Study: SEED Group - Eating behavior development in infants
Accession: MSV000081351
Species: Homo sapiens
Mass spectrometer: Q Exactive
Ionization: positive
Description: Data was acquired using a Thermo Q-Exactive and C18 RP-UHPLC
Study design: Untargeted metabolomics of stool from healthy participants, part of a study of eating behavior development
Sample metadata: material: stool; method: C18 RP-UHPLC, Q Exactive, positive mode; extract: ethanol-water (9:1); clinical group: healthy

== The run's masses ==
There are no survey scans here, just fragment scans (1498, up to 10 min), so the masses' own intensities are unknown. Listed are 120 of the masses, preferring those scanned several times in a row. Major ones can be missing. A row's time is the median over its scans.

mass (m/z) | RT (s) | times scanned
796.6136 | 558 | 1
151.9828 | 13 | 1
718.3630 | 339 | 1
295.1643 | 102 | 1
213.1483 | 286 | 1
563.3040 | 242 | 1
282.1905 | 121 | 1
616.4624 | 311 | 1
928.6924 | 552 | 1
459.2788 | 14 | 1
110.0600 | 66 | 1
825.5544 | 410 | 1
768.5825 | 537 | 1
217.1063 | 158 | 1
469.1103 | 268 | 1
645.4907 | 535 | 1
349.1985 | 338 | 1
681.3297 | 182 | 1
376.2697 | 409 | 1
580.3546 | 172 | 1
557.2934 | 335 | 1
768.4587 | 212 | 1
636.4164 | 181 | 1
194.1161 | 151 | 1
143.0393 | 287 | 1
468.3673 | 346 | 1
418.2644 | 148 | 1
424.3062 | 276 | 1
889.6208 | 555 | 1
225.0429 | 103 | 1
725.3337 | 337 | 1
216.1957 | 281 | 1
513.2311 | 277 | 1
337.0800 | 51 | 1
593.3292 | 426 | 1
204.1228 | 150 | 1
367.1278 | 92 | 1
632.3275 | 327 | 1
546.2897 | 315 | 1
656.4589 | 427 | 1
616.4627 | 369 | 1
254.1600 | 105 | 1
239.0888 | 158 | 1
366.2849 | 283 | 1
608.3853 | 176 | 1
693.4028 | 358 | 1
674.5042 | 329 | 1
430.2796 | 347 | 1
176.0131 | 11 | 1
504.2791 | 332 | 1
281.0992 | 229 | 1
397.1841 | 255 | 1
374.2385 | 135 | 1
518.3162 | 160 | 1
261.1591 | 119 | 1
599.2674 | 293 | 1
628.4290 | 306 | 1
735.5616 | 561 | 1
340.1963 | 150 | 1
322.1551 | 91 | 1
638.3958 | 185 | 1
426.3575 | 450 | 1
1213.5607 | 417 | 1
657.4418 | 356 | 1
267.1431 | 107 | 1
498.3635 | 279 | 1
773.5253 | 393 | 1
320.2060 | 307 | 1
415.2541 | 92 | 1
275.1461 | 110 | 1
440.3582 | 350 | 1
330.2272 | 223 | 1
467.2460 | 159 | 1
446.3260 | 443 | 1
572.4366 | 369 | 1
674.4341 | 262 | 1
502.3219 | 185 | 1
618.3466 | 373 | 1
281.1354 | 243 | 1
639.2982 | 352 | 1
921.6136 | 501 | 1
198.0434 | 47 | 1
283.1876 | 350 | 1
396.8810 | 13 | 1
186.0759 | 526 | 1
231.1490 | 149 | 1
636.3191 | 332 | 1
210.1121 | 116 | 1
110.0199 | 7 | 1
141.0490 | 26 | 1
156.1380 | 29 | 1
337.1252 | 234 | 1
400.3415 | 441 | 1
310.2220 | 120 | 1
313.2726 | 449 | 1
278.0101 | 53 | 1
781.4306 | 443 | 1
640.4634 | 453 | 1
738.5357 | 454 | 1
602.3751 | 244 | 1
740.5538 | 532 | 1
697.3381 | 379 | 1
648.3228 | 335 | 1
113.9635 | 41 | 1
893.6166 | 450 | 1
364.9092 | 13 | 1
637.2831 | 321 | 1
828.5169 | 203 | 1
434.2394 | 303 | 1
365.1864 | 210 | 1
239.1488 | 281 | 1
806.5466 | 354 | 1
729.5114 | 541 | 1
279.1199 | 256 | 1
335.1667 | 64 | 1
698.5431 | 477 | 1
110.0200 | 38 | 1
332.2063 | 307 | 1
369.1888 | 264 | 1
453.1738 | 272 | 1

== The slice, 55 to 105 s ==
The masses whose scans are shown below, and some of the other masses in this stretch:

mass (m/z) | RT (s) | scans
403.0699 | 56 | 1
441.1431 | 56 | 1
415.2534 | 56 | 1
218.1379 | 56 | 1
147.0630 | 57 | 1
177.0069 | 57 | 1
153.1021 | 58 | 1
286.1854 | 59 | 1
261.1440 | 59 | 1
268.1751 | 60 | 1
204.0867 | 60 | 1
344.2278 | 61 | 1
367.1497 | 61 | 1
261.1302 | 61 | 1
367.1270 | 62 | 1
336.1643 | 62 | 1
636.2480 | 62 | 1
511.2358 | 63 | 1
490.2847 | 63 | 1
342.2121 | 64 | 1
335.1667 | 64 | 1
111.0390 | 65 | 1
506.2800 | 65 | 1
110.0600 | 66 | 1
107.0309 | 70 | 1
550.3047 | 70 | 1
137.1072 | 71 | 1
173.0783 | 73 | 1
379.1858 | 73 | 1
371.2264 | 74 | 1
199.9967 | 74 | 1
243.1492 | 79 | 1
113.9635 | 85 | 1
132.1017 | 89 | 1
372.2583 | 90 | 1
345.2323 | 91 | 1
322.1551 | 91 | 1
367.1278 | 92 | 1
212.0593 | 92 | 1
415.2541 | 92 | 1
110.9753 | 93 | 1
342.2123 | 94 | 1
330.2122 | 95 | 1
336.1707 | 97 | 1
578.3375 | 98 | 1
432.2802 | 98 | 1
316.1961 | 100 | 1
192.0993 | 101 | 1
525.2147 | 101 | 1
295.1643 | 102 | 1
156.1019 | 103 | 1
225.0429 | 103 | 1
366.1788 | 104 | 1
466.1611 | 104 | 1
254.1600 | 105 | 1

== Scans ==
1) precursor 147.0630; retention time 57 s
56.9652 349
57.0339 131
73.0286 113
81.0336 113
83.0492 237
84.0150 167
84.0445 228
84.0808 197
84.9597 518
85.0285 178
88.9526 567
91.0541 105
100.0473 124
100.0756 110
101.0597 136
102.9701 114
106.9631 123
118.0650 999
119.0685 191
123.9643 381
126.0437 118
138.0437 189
Best ion formula, uncertain: C9H8NO+. What was isolated is the M+1 isotope of that ion.

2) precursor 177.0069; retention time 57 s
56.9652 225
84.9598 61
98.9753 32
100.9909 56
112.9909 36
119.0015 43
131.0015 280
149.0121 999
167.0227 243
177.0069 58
Likely calcium adduct ion: CaC4H9O5+.

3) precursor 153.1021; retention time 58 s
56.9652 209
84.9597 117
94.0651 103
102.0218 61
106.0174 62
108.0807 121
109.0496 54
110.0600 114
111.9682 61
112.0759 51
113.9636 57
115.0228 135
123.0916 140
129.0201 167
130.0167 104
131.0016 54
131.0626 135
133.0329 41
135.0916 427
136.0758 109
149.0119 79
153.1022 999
The ion is C8H13N2O+. A better scan would help confirm this.

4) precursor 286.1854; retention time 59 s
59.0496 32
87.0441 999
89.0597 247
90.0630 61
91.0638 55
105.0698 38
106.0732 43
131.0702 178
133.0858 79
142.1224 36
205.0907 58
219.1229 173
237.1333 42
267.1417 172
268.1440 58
Ion C11H28NO7+, likely [M+NH4]+ of C11H24O7; structure open.
Assigned peaks: 237.1333: C10H21O6+; 219.1229: C10H19O5+; 131.0702: C6H11O3+; 89.0597: C4H9O2+; 87.0441: C4H7O2+
Candidates for C11H24O7 [M+NH4]+, with the chance of each: COC(O)COCCOCCOCCOCCO 10%; none of these 90%

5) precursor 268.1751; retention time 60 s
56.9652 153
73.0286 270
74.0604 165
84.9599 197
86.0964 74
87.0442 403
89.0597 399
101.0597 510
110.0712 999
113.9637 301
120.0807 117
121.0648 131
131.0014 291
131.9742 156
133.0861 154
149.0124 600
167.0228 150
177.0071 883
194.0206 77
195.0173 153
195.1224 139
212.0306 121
Best ion formula, uncertain: C11H26NO6+. This spectrum alone may not be enough to confirm it.

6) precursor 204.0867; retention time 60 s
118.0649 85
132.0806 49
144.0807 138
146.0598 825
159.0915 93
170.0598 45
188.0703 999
The ion is C8H14NO5+. A better scan would help confirm this. Some main peaks are unassigned, so the spectrum may be mixed.

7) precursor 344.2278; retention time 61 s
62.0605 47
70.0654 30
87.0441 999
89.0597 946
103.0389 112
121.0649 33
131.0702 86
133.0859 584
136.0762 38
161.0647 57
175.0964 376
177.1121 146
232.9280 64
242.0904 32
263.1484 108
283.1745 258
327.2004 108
Tentatively heptaethylene glycol, OCCOCCOCCOCCOCCOCCOCCO (C14H30O8, [M+NH4]+). Class: Organooxygen compounds.
Assigned peaks: 327.2004: C14H31O8+; 283.1745: C12H27O7+; 263.1484: C12H23O6+; 177.1121: C8H17O4+; 175.0964: C8H15O4+; 131.0702: C6H11O3+; 103.0389: C4H7O3+; 89.0597: C4H9O2+; 87.0441: C4H7O2+
Candidates for C14H30O8 [M+NH4]+, with the chance of each: heptaethylene glycol, OCCOCCOCCOCCOCCOCCOCCO 60%; none of these 40%

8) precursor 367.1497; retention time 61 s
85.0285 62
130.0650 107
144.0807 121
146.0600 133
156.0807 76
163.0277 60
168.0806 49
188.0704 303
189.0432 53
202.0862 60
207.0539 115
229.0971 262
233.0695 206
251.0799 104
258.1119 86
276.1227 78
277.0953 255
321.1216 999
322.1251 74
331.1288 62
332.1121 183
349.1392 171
[M+H]+ of C17H22N2O7; probably 1-beta-D-Glucopyranosyl-L-tryptophan, NC(Cc1cn(C2OC(CO)C(O)C(O)C2O)c2ccccc12)C(=O)O or a near isomer.
Assigned peaks: 349.1392: C17H21N2O6+; 332.1121: C17H18NO6+; 331.1288: C17H19N2O5+; 321.1216: C16H19NO6+•; 277.0953: C14H15NO5+•; 276.1227: C15H18NO4+; 258.1119: C15H16NO3+; 251.0799: C12H13NO5+•; 229.0971: C13H13N2O2+; 202.0862: C12H12NO2+; 188.0704: C11H10NO2+; 168.0806: C12H10N+; 156.0807: C11H10N+; 146.0600: C9H8NO+; 144.0807: C10H10N+; 130.0650: C9H8N+; 85.0285: C4H5O2+
Candidates for C17H22N2O7 [M+H]+, with the chance of each: 1-beta-D-Glucopyranosyl-L-tryptophan, NC(Cc1cn(C2OC(CO)C(O)C(O)C2O)c2ccccc12)C(=O)O 33%; Tryptophan 2-C-mannoside, NC(Cc1c(C2OC(CO)C(O)C(O)C2O)[nH]c2ccccc12)C(=O)O 6%; O=C(O)C1Cc2c([nH]c3ccccc23)C(C(O)C(O)C(O)C(O)CO)N1 4%; none of these 57%

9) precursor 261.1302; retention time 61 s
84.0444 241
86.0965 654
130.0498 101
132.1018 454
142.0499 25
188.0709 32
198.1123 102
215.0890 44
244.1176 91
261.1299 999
By mass alone: 132.1018 C6H14NO2+.

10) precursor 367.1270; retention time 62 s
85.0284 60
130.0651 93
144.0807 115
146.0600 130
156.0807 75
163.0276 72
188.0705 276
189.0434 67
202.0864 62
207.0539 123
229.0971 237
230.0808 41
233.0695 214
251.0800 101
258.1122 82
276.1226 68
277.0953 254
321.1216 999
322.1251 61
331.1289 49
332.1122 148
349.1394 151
Best ion formula, uncertain: C20H19N2O5+.

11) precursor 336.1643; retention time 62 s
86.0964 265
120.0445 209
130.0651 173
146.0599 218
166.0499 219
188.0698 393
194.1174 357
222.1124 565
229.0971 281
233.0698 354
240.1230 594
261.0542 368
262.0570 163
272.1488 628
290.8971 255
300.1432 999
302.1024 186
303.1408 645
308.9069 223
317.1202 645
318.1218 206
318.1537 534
Best ion formula, uncertain: C14H26NO8+.
Assigned peaks: 318.1537: C14H24NO7+; 300.1432: C14H22NO6+; 272.1488: C13H22NO5+; 240.1230: C12H18NO4+; 222.1124: C12H16NO3+; 194.1174: C11H16NO2+; 188.0698: C11H10NO2+; 166.0499: C8H8NO3+; 146.0599: C9H8NO+; 130.0651: C9H8N+; 120.0445: C7H6NO+; 86.0964: C5H12N+
Candidates for C14H25NO8 [M+H]+, with the chance of each: Validoxylamine A, OCC1=CC(NC2CC(CO)C(O)C(O)C2O)C(O)C(O)C1O 21%; Acarviosin, COC1OC(C)C(NC2C=C(CO)C(O)C(O)C2O)C(O)C1O 9%; CC(=O)NC1C(O)CC(C(=O)O)(C(C)C)OC1C(O)C(O)CO 4%; none of these 66%

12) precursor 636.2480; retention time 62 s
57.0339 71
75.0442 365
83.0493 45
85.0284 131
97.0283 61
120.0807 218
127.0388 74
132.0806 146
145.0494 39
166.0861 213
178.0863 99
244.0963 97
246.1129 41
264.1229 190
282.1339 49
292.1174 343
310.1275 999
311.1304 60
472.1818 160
Ion C27H42NO16+, likely [M+H]+ of C27H41NO16; structure open.
Assigned peaks: 472.1818: C21H30NO11+; 310.1275: C15H20NO6+; 292.1174: C15H18NO5+; 282.1339: C14H20NO5+; 264.1229: C14H18NO4+; 246.1129: C14H16NO3+; 244.0963: C14H14NO3+; 178.0863: C10H12NO2+; 166.0861: C9H12NO2+; 132.0806: C9H10N+; 127.0388: C6H7O3+; 120.0807: C8H10N+; 97.0283: C5H5O2+; 85.0284: C4H5O2+; 83.0493: C5H7O+; 75.0442: C3H7O2+; 57.0339: C3H5O+

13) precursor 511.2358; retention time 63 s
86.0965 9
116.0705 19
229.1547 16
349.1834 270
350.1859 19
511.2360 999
Ion C20H40NaO13+, likely [M+Na]+ of C20H40O13; structure open. Class: Organooxygen compounds. This ion alone may not settle the call.
Assigned peaks: 511.2360: C20H40NaO13+ precursor; 349.1834: C14H30NaO8+

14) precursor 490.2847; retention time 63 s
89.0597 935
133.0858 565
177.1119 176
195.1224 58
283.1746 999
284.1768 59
By mass alone: 89.0597 C4H9O2+. Commonly read as 89.0597 (polyethylene glycol unit), though other structures fit.

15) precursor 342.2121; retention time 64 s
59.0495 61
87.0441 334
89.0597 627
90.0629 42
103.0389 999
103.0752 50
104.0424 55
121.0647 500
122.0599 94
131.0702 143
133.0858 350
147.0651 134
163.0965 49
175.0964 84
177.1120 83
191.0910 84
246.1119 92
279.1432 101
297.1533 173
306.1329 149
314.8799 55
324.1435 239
[M+NH4]+ of C14H28O8; a weak lead is CCOC(=O)COCCOCCOCCOCCOCCO or something close to it.
Assigned peaks: 297.1533: C12H25O8+; 279.1432: C12H23O7+; 177.1120: C8H17O4+; 175.0964: C8H15O4+; 163.0965: C7H15O4+; 147.0651: C6H11O4+; 131.0702: C6H11O3+; 121.0647: C8H9O+; 103.0752: C5H11O2+; 103.0389: C4H7O3+; 89.0597: C4H9O2+; 87.0441: C4H7O2+; 59.0495: C3H7O+
Candidates for C14H28O8 [M+NH4]+, with the chance of each: CCOC(=O)COCCOCCOCCOCCOCCO 42%; none of these 58%

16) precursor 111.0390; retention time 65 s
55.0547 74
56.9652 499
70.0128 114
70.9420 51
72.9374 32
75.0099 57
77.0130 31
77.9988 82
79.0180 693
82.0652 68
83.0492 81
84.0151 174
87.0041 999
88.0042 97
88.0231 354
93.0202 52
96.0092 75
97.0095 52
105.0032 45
No annotation.

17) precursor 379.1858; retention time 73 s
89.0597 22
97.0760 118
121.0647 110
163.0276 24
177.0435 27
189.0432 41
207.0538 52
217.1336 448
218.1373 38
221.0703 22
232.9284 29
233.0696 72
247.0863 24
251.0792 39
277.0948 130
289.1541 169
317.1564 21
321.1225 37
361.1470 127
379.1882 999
Neutral losses: C6H10O5 to 217.1336. By mass alone: 121.0647 C8H9O+, 97.0760 C5H9N2+.

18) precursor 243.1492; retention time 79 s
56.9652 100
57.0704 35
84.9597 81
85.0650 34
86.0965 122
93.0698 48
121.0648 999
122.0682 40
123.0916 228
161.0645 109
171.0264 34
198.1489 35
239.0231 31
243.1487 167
The ion is C15H19N2O+.
Assigned peaks: 243.1487: C15H19N2O+ precursor; 123.0916: C7H11N2+; 121.0648: C8H9O+; 93.0698: C7H9+; 86.0965: C5H12N+

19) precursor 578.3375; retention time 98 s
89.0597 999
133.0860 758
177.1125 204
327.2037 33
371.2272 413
Best ion formula, uncertain: C24H52NO14+. Class: Organooxygen compounds.
Assigned peaks: 371.2272: C16H35O9+; 177.1125: C8H17O4+; 89.0597: C4H9O2+

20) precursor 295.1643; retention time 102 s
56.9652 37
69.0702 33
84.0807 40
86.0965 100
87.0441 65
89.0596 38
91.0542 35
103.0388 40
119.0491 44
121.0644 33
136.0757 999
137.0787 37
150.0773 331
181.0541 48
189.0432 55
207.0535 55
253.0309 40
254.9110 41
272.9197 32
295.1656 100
Ion C15H23N2O4+, likely [M+H]+ of C15H22N2O4; structure open. Class: Carboxylic acids and derivatives.
Assigned peaks: 295.1656: C15H23N2O4+ precursor; 136.0757: C8H10NO+; 119.0491: C8H7O+; 87.0441: C4H7O2+; 86.0965: C5H12N+
Candidates for C15H22N2O4 [M+H]+, with the chance of each: H-Tyr-Ile-OH, CCC(C)C(NC(=O)C(N)Cc1ccc(O)cc1)C(=O)O 23%; H-Tyr-Leu-OH, CC(C)CC(NC(=O)C(N)Cc1ccc(O)cc1)C(=O)O 12%; none of these 65%

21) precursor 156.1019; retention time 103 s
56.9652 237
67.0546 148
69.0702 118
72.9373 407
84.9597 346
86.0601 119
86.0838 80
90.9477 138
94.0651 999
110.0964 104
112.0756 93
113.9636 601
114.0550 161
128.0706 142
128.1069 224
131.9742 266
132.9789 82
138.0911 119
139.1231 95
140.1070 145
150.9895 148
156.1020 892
Best ion formula, uncertain: C8H14NO2+.

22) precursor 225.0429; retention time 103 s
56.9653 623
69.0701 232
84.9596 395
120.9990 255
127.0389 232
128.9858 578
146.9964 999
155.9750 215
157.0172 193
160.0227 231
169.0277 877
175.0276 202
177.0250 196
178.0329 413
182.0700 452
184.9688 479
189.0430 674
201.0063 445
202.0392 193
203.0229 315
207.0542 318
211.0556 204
Neutral losses: C6H6 to 146.9964. By mass alone: 69.0701 C5H9+.

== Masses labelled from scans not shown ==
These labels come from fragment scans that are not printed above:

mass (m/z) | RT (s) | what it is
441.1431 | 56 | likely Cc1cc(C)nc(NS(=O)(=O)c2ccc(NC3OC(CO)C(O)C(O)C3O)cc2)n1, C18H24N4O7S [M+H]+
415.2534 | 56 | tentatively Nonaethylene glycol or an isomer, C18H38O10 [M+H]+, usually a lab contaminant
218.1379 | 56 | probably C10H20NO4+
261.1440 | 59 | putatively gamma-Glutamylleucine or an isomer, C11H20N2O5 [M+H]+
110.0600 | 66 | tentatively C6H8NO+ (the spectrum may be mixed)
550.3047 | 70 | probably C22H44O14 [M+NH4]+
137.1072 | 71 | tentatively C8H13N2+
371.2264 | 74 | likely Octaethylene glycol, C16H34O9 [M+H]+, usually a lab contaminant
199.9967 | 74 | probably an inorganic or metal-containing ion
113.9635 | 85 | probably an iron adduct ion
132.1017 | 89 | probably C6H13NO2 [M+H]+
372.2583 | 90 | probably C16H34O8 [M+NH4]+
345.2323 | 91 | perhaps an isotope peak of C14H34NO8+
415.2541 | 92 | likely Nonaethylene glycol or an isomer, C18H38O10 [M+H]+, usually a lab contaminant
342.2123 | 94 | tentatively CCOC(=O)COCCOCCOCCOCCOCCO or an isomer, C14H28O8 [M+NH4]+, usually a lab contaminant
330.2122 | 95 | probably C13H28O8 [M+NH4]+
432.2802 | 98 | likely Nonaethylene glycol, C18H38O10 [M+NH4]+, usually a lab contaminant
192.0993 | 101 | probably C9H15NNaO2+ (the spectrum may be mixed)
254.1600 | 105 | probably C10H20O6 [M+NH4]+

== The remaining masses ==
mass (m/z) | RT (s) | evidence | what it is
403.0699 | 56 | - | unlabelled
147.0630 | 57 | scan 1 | perhaps an isotope peak of C9H8NO+
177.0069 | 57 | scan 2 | probably a calcium adduct ion
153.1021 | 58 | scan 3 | probably C8H13N2O+
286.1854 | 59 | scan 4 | probably C11H24O7 [M+NH4]+
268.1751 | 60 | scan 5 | tentatively C11H26NO6+
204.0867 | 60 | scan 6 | probably C8H14NO5+ (the spectrum may be mixed)
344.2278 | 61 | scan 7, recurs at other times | tentatively heptaethylene glycol, C14H30O8 [M+NH4]+, usually a lab contaminant (perhaps background, or a peak's tail)
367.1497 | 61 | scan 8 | likely 1-beta-D-Glucopyranosyl-L-tryptophan or an isomer, C17H22N2O7 [M+H]+
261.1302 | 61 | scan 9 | unlabelled
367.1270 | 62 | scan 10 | tentatively C20H19N2O5+
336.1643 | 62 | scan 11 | tentatively C14H26NO8+
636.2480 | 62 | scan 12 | probably C27H41NO16 [M+H]+
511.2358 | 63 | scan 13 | probably C20H40O13 [M+Na]+
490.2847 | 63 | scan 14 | unlabelled
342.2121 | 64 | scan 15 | tentatively CCOC(=O)COCCOCCOCCOCCOCCO or an isomer, C14H28O8 [M+NH4]+, usually a lab contaminant
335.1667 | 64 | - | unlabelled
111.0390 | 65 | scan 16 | unlabelled
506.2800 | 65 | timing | probably [M+NH4]+ of the molecule that gives 511.2358 (C20H40O13)
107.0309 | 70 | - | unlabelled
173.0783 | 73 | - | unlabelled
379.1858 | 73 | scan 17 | unlabelled
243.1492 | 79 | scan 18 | C15H19N2O+
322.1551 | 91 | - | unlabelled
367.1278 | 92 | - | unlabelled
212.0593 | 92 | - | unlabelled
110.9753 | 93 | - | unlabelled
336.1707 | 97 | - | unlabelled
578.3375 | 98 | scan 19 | tentatively C24H52NO14+
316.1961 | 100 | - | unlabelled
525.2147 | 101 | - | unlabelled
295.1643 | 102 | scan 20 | probably C15H22N2O4 [M+H]+
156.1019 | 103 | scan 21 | tentatively C8H14NO2+
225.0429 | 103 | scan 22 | unlabelled
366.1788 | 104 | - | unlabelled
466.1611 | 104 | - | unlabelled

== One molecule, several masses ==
- At 63 s, 2 masses probably come from one molecule, C20H40O13: 511.2358 [M+Na]+ and 506.2800 [M+NH4]+.